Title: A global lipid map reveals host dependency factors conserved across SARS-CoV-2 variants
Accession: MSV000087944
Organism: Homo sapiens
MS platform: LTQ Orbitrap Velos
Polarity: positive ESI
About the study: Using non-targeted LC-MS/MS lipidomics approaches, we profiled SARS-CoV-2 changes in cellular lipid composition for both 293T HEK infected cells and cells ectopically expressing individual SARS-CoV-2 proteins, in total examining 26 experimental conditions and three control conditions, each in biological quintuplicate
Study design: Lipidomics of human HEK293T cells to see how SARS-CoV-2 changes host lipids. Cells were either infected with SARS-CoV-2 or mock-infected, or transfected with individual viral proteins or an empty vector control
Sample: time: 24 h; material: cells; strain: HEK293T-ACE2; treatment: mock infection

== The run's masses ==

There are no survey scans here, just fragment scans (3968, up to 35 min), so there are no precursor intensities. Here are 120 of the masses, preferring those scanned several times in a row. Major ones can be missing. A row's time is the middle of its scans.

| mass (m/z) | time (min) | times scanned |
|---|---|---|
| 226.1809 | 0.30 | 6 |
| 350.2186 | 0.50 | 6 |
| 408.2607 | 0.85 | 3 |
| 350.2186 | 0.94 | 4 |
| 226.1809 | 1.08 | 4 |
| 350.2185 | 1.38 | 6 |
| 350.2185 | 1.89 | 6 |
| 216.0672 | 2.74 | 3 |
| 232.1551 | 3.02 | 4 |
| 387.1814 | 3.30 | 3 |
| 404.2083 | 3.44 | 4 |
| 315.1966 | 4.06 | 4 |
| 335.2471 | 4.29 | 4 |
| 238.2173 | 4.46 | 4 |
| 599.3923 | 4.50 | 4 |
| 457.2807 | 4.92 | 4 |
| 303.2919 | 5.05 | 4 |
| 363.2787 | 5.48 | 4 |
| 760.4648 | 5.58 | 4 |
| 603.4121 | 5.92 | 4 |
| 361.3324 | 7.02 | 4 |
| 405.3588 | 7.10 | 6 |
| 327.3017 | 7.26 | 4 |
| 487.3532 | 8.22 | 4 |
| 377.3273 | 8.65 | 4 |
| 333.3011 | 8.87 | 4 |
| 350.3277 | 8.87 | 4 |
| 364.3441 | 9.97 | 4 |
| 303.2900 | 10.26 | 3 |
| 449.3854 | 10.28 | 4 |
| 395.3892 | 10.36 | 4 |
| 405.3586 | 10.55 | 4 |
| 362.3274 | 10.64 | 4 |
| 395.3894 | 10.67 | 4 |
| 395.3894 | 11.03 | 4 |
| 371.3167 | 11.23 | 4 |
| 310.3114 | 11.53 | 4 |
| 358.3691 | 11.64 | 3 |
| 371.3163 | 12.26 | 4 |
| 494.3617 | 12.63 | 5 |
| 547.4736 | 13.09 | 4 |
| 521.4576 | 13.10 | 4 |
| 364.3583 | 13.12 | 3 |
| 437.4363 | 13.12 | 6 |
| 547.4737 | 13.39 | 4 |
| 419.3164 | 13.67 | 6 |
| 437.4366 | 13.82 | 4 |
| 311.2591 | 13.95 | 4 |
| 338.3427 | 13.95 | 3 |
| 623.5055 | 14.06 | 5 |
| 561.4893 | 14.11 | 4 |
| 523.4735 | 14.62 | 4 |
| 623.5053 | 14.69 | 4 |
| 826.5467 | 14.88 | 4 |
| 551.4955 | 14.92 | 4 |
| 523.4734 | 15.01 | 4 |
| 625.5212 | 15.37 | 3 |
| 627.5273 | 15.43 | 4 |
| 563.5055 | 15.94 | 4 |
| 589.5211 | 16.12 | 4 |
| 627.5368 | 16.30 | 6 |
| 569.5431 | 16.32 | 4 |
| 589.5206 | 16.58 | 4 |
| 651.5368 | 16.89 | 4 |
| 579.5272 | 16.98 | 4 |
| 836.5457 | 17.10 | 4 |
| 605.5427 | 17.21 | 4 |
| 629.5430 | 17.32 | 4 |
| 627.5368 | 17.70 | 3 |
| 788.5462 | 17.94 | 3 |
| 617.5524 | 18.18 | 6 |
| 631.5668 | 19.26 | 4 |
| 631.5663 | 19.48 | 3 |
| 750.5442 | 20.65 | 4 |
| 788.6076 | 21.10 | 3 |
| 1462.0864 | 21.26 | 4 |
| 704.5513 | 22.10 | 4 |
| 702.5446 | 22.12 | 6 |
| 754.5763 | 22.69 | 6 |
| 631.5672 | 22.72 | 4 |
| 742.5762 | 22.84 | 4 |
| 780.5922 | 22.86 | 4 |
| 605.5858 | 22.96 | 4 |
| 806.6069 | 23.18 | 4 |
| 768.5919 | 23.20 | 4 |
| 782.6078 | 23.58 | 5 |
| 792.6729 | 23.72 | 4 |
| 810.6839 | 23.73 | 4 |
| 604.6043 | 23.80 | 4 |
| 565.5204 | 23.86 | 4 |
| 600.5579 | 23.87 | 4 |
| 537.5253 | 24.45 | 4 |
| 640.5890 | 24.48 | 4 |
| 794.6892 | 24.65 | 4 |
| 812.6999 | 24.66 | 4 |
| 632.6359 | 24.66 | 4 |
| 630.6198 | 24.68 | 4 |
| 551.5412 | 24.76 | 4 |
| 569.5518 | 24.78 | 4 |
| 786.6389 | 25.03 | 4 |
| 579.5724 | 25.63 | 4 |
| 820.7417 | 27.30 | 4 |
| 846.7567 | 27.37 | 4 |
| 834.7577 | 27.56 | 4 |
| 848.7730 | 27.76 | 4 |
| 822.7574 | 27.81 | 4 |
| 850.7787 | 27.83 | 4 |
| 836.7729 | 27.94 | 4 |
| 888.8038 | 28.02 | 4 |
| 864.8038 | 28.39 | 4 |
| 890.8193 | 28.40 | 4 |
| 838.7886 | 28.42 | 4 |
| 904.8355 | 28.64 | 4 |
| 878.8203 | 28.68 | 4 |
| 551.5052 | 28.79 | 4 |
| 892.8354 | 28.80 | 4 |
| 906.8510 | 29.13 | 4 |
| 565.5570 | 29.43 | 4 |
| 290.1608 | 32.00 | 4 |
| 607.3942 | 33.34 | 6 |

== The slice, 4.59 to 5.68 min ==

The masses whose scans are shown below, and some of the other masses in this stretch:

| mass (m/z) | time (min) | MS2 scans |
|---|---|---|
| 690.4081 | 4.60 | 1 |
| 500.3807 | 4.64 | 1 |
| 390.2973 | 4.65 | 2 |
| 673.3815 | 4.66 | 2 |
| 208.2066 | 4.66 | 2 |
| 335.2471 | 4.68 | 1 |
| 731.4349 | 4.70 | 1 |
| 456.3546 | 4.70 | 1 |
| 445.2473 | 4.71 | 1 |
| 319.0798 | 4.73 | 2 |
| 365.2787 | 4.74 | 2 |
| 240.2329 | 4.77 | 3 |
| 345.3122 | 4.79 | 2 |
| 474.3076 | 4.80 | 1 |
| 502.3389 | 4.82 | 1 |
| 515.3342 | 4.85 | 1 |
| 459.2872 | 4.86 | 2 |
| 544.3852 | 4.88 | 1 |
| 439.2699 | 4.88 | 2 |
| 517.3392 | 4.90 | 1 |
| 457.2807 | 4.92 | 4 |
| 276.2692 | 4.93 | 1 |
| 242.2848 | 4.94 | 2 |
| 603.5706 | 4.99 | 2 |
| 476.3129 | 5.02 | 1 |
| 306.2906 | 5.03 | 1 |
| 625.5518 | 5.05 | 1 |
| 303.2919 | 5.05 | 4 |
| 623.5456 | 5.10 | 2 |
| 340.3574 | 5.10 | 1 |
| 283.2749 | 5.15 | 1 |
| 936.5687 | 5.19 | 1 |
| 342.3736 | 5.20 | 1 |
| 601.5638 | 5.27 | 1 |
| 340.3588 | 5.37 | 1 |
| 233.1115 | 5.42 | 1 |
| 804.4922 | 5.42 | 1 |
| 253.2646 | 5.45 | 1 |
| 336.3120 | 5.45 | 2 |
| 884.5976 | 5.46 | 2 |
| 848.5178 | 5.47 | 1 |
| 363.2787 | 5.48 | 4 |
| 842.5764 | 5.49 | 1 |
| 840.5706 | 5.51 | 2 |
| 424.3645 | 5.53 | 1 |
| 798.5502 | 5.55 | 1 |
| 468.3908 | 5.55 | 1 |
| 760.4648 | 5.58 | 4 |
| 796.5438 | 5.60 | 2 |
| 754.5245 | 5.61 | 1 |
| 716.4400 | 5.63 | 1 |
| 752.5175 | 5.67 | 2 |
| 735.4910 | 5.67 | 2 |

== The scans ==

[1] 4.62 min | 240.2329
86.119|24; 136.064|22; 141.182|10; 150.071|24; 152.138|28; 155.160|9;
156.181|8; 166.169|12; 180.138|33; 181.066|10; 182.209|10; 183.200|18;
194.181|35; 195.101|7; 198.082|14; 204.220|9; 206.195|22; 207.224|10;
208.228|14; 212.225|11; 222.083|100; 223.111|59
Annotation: Ion formula probably C15H30NO+. This scan alone may not settle the call. Much of the strong signal is not assigned to this ion.

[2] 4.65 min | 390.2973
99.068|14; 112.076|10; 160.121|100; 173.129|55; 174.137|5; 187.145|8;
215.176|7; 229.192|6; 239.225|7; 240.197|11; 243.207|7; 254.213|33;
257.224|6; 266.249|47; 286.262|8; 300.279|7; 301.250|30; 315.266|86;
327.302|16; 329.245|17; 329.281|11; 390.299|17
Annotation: Neutral losses: C2H5NO2 to 315.266. Low-mass fragments fit 173.129 C8H17N2O2+, 112.076 C6H10NO+. Candidate ion formulas, none certain: C19H40N3O5+ 0.43.

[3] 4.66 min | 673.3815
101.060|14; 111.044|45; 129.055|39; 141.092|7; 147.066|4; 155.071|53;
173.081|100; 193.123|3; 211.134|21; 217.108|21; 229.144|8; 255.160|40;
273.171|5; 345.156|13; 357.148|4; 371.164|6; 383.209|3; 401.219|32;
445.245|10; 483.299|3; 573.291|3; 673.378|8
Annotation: Ion formula probably C34H57O13+. This ion alone may not settle the call. Confidence 0.79.
Peak formulas, by exact mass:
m/z 101.060 C5H9O2+
m/z 111.044 C6H7O2+
m/z 129.055 C6H9O3+
m/z 141.092 C8H13O2+
m/z 155.071 C8H11O3+
m/z 173.081 C8H13O4+
m/z 211.134 C12H19O3+
m/z 217.108 C10H17O5+
m/z 229.144 C12H21O4+
m/z 255.160 C14H23O4+
m/z 273.171 C14H25O5+
m/z 345.156 C16H25O8+
m/z 401.219 C20H33O8+
m/z 445.245 C22H37O9+
m/z 673.378 C34H57O13+ (precursor)

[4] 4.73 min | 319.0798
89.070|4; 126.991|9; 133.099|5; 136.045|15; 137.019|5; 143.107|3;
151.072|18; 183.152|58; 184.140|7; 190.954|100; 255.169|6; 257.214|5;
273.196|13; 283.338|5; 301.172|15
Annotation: Ion formula probably C20H15O2S+. This scan alone may not settle the call. Much of the strong signal is not assigned to this ion.

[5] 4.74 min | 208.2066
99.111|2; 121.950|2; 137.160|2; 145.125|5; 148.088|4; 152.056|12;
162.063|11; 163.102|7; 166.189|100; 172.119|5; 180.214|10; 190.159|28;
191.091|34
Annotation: Ion formula probably C14H26N+. Much of the strong signal is not assigned to this ion.

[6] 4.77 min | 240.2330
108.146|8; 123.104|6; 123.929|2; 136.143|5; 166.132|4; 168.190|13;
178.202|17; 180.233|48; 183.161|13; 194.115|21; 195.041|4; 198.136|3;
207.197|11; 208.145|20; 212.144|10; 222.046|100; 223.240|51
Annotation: Ion formula probably C15H30NO+. This scan alone may not settle the call. Much of the strong signal is not assigned to this ion.

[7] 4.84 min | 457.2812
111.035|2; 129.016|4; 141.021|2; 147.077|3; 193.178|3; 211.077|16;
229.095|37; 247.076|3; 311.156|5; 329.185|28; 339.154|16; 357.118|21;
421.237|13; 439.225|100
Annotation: Ion formula probably C24H41O8+. This scan alone may not settle the call. Much of the strong signal is not assigned to this ion.

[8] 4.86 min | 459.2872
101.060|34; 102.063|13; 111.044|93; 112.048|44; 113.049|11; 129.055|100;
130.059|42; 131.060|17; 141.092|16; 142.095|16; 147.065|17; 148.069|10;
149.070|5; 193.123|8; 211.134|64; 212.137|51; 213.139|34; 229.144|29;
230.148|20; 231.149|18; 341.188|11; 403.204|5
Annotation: Ion formula probably C24H41O8+. What was isolated is the M+2 isotope of that ion. Confidence 0.69.

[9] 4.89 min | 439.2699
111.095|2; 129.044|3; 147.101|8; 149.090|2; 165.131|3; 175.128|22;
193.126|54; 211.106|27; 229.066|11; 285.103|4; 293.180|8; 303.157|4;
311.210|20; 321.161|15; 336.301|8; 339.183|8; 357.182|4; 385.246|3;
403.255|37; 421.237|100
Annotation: Ion formula C24H39O7+; adduct and structure open. This scan alone may not settle the call. Much of the strong signal is not assigned to this ion.

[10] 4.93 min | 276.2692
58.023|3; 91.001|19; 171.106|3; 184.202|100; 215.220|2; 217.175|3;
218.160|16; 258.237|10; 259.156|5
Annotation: Ion formula probably C19H34N+. Much of the strong signal is not assigned to this ion.

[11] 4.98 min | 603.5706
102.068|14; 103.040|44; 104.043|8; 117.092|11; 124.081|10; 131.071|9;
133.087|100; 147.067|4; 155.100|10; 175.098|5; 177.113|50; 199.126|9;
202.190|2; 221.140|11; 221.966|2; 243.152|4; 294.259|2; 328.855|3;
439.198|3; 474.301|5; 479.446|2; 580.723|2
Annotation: Low-mass fragments fit 133.087 C6H13O3+, 131.071 C6H11O3+, 117.092 C6H13O2+, 103.040 C4H7O3+.

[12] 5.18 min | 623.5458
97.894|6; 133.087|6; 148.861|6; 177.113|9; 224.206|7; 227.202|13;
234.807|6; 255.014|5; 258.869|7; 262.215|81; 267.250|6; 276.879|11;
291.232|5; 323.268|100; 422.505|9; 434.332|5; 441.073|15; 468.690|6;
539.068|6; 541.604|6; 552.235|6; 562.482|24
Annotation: Ion formula probably C34H72N4NaO4+. This ion alone may not settle the call. Confidence 0.70.
Peak formulas, by exact mass:
m/z 227.202 C14H27O2+
m/z 262.215 C15H29NNaO+
m/z 291.232 C19H31O2+
m/z 562.482 C33H65NNaO4+

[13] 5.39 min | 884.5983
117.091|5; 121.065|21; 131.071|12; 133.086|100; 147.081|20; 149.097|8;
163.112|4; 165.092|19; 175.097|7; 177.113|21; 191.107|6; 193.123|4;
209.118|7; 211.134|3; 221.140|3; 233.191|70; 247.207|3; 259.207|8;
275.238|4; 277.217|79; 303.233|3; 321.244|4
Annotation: Ion C44H86NO16+, likely [M+NH4]+ of C44H82O16; structure open. Confidence 0.72.
Peak formulas, by exact mass:
m/z 117.091 C6H13O2+
m/z 121.065 C8H9O+
m/z 131.071 C6H11O3+
m/z 133.086 C6H13O3+
m/z 147.081 C10H11O+
m/z 149.097 C10H13O+
m/z 163.112 C11H15O+
m/z 165.092 C10H13O2+
m/z 175.097 C8H15O4+
m/z 177.113 C8H17O4+
m/z 191.107 C12H15O2+
m/z 193.123 C12H17O2+
m/z 209.118 C12H17O3+
m/z 233.191 C16H25O+
m/z 259.207 C18H27O+
m/z 277.217 C18H29O2+
Ranked candidates for C44H82O16 [M+NH4]+:
CC(C)(C)CC(C)(C)c1ccc(OCCOCCOCCOCCOCCOCCOCCOCCOCCOCCOCCOCCOCCOCCOCCO)cc1, p=0.42
CCCCCCCCc1ccc(OCCOCCOCCOCCOCCOCCOCCOCCOCCOCCOCCOCCOCCOCCOCCO)cc1, p=0.12
other, p=0.46

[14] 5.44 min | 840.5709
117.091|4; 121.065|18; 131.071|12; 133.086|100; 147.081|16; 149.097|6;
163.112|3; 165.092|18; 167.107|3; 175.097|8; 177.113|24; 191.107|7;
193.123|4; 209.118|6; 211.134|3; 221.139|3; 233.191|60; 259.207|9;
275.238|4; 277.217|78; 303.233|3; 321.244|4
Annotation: Ion C42H82NO15+, likely [M+NH4]+ of C42H78O15; structure open. Confidence 0.90.
Peak formulas, by exact mass:
m/z 117.091 C6H13O2+
m/z 121.065 C8H9O+
m/z 131.071 C6H11O3+
m/z 133.086 C6H13O3+
m/z 147.081 C10H11O+
m/z 149.097 C10H13O+
m/z 165.092 C10H13O2+
m/z 175.097 C8H15O4+
m/z 177.113 C8H17O4+
m/z 191.107 C12H15O2+
m/z 209.118 C12H17O3+
m/z 233.191 C16H25O+
m/z 259.207 C18H27O+
m/z 275.238 C19H31O+
m/z 277.217 C18H29O2+
Ranked candidates for C42H78O15 [M+NH4]+:
Triton X-100.14, CC(C)(C)CC(C)(C)c1ccc(OCCOCCOCCOCCOCCOCCOCCOCCOCCOCCOCCOCCOCCOCCO)cc1, p=0.45
CCCCCCCCc1ccc(OCCOCCOCCOCCOCCOCCOCCOCCOCCOCCOCCOCCOCCOCCO)cc1, p=0.15
other, p=0.40

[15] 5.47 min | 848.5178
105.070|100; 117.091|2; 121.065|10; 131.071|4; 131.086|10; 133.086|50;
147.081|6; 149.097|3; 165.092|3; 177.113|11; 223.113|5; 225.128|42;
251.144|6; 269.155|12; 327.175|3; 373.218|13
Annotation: Ion formula probably C46H74NO13+. Confidence 0.56.
Peak formulas, by exact mass:
m/z 105.070 C8H9+
m/z 121.065 C8H9O+
m/z 131.086 C10H11+
m/z 147.081 C10H11O+
m/z 223.113 C16H15O+
m/z 225.128 C16H17O+
m/z 251.144 C18H19O+
m/z 269.155 C18H21O2+
m/z 373.218 C26H29O2+

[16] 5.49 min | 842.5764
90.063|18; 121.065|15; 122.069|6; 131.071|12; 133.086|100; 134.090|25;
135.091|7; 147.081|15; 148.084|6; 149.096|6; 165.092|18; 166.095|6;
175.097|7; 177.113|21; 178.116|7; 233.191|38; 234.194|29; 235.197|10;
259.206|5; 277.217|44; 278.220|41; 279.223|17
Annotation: Ion C42H82NO15+, likely [M+NH4]+ of C42H78O15; structure open. What was isolated is the M+2 isotope of that ion. Confidence 0.80.

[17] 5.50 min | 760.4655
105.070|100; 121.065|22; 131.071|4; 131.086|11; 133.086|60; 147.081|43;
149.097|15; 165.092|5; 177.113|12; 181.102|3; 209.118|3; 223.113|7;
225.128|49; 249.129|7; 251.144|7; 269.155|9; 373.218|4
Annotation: Low-mass fragments fit 149.097 C10H13O+, 133.086 C6H13O3+, 131.086 C10H11+, 121.065 C8H9O+, 105.070 C8H9+.

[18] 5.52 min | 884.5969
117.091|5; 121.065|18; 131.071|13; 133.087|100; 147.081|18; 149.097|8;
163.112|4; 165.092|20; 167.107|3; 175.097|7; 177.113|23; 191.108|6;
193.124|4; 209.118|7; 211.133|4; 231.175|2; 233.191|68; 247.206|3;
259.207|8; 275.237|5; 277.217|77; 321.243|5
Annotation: Ion C44H86NO16+, likely [M+NH4]+ of C44H82O16; structure open. Confidence 0.72.
Peak formulas, by exact mass:
m/z 117.091 C6H13O2+
m/z 121.065 C8H9O+
m/z 131.071 C6H11O3+
m/z 133.087 C6H13O3+
m/z 147.081 C10H11O+
m/z 149.097 C10H13O+
m/z 165.092 C10H13O2+
m/z 175.097 C8H15O4+
m/z 177.113 C8H17O4+
m/z 191.108 C12H15O2+
m/z 209.118 C12H17O3+
m/z 233.191 C16H25O+
m/z 259.207 C18H27O+
m/z 275.237 C19H31O+
m/z 277.217 C18H29O2+
m/z 321.243 C20H33O3+
Ranked candidates for C44H82O16 [M+NH4]+:
CC(C)(C)CC(C)(C)c1ccc(OCCOCCOCCOCCOCCOCCOCCOCCOCCOCCOCCOCCOCCOCCOCCO)cc1, p=0.42
CCCCCCCCc1ccc(OCCOCCOCCOCCOCCOCCOCCOCCOCCOCCOCCOCCOCCOCCOCCO)cc1, p=0.12
other, p=0.46

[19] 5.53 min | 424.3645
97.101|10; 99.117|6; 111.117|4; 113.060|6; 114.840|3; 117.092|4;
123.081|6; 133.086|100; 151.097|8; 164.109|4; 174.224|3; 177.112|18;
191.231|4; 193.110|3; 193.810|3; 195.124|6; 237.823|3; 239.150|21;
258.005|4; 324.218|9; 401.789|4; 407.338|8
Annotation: [M+NH4]+ of C22H46O6; probably Laureth-5, CCCCCCCCCCCCOCCOCCOCCOCCOCCO or a near isomer. Confidence 0.87. Likely class: Organooxygen compounds.
Peak formulas, by exact mass:
m/z 97.101 C7H13+
m/z 99.117 C7H15+
m/z 113.060 C6H9O2+
m/z 123.081 C8H11O+
m/z 151.097 C6H15O4+
m/z 195.124 C8H19O5+
m/z 239.150 C10H23O6+
m/z 407.338 C22H47O6+
Ranked candidates for C22H46O6 [M+NH4]+:
Laureth-5, CCCCCCCCCCCCOCCOCCOCCOCCOCCO, p=0.38
other, p=0.62

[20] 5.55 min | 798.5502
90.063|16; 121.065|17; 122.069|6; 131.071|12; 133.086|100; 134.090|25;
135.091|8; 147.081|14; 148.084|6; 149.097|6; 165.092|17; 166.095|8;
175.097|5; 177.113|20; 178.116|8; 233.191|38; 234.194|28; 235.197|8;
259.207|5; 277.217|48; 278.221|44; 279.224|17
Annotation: Ion C40H78NO14+, likely [M+NH4]+ of C40H74O14; structure open. What was isolated is the M+2 isotope of that ion. Confidence 0.76.

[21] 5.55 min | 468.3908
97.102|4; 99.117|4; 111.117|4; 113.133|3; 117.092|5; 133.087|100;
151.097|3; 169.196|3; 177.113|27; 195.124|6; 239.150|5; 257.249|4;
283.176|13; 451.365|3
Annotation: [M+NH4]+ of C24H50O7; a weak lead is Hexaethylene glycol monododecyl ether, CCCCCCCCCCCCOCCOCCOCCOCCOCCOCCO or something close to it. Confidence 0.52. Likely class: Organooxygen compounds.
Peak formulas, by exact mass:
m/z 97.102 C7H13+
m/z 117.092 C6H13O2+
m/z 195.124 C8H19O5+
m/z 239.150 C10H23O6+
m/z 283.176 C12H27O7+
Ranked candidates for C24H50O7 [M+NH4]+:
Hexaethylene glycol monododecyl ether, CCCCCCCCCCCCOCCOCCOCCOCCOCCOCCO, p=0.34
other, p=0.66

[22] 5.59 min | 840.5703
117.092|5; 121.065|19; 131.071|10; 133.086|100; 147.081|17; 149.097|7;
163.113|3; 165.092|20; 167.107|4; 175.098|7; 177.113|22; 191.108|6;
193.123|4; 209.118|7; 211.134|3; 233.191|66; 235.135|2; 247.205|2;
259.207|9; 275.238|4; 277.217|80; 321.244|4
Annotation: Ion C42H82NO15+, likely [M+NH4]+ of C42H78O15; structure open. Confidence 0.90.
Peak formulas, by exact mass:
m/z 117.092 C6H13O2+
m/z 121.065 C8H9O+
m/z 131.071 C6H11O3+
m/z 133.086 C6H13O3+
m/z 147.081 C10H11O+
m/z 149.097 C10H13O+
m/z 165.092 C10H13O2+
m/z 167.107 C10H15O2+
m/z 175.098 C8H15O4+
m/z 177.113 C8H17O4+
m/z 191.108 C12H15O2+
m/z 209.118 C12H17O3+
m/z 233.191 C16H25O+
m/z 259.207 C18H27O+
m/z 275.238 C19H31O+
m/z 277.217 C18H29O2+
m/z 321.244 C20H33O3+
Ranked candidates for C42H78O15 [M+NH4]+:
Triton X-100.14, CC(C)(C)CC(C)(C)c1ccc(OCCOCCOCCOCCOCCOCCOCCOCCOCCOCCOCCOCCOCCOCCO)cc1, p=0.45
CCCCCCCCc1ccc(OCCOCCOCCOCCOCCOCCOCCOCCOCCOCCOCCOCCOCCOCCO)cc1, p=0.15
other, p=0.40

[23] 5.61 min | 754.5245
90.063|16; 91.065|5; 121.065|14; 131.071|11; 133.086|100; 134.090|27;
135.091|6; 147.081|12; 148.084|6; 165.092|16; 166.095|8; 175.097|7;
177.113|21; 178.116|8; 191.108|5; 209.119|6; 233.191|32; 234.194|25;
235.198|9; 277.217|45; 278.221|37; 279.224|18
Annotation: Low-mass fragments fit 133.086 C6H13O3+, 131.071 C6H11O3+, 121.065 C8H9O+.

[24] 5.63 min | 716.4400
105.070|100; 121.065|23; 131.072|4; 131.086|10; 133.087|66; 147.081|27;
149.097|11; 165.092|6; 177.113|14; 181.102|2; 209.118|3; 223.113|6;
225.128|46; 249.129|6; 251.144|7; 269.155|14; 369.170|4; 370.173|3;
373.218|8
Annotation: Low-mass fragments fit 149.097 C10H13O+, 133.087 C6H13O3+, 131.086 C10H11+, 121.065 C8H9O+, 105.070 C8H9+. Candidate ion formulas, none certain: C40H62NO10+ 0.30.

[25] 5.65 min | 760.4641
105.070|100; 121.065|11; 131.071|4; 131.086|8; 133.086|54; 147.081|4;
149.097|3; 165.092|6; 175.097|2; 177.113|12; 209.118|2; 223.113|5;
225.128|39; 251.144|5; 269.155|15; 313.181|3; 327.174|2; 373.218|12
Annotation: Low-mass fragments fit 133.086 C6H13O3+, 131.086 C10H11+, 121.065 C8H9O+, 105.070 C8H9+.

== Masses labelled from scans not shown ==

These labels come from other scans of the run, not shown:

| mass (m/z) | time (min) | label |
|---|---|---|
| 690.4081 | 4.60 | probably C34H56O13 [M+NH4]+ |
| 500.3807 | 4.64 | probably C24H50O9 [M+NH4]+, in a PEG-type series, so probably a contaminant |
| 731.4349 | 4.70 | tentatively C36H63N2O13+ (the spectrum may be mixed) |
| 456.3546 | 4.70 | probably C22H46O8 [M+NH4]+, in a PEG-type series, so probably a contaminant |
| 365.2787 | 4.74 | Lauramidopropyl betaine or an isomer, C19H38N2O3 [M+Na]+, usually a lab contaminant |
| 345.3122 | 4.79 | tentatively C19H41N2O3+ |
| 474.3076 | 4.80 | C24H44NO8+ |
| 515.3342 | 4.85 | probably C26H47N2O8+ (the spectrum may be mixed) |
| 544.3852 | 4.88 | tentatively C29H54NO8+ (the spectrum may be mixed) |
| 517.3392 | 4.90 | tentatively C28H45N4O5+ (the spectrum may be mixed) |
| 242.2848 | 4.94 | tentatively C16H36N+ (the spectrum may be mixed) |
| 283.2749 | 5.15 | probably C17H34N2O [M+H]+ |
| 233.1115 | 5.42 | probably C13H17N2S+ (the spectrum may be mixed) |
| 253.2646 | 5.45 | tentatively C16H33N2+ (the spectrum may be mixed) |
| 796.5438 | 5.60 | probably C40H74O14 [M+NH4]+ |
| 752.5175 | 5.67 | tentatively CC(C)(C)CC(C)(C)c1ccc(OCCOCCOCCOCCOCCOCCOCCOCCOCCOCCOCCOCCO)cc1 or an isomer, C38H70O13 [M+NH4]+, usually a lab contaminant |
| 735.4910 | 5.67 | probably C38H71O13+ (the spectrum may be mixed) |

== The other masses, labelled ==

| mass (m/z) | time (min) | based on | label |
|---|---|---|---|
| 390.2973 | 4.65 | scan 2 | unknown |
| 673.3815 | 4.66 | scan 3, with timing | probably [M+H]+ of the molecule that gives 690.4081 (C34H56O13) |
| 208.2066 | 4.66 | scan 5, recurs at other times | tentatively C14H26N+ (the spectrum may be mixed) (perhaps background, or a peak's tail) |
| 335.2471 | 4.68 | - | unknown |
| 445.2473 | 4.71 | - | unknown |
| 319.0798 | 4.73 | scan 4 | tentatively C20H15O2S+ (the spectrum may be mixed) |
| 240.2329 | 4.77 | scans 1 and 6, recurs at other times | tentatively C15H30NO+ (the spectrum may be mixed) (perhaps background, or a peak's tail) |
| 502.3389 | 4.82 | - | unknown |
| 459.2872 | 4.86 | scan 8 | perhaps an isotope peak of C24H41O8+ |
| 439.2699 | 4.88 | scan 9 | probably C24H39O7+ (the spectrum may be mixed) |
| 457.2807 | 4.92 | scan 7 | tentatively C24H41O8+ (the spectrum may be mixed) |
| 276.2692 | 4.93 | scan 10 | tentatively C19H34N+ (the spectrum may be mixed) |
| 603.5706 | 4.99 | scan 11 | unknown |
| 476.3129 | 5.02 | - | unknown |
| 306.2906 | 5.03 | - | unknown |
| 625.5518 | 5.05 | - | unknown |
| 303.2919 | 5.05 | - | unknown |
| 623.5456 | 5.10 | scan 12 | tentatively C34H72N4NaO4+ |
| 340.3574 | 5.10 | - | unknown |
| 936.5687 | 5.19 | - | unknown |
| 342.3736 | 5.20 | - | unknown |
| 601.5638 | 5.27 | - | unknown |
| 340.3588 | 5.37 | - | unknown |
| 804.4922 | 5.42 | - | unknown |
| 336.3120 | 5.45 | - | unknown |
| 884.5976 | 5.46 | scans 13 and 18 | probably C44H82O16 [M+NH4]+ |
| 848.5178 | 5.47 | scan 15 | tentatively C46H74NO13+ |
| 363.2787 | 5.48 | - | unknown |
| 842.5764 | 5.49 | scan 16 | perhaps an isotope peak of C42H82NO15+ |
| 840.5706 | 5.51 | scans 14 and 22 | probably C42H78O15 [M+NH4]+ |
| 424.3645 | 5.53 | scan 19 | likely Laureth-5 or an isomer, C22H46O6 [M+NH4]+, usually a lab contaminant |
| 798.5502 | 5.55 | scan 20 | perhaps an isotope peak of C40H78NO14+ |
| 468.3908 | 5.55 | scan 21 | tentatively Hexaethylene glycol monododecyl ether or an isomer, C24H50O7 [M+NH4]+, usually a lab contaminant |
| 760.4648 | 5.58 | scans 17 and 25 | unknown |
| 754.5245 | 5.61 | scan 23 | unknown |
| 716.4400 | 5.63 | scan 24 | unknown |

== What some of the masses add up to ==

- At 4.60 min, 2 masses probably come from one molecule, C34H56O13: 690.4081 [M+NH4]+ and 673.3815 [M+H]+.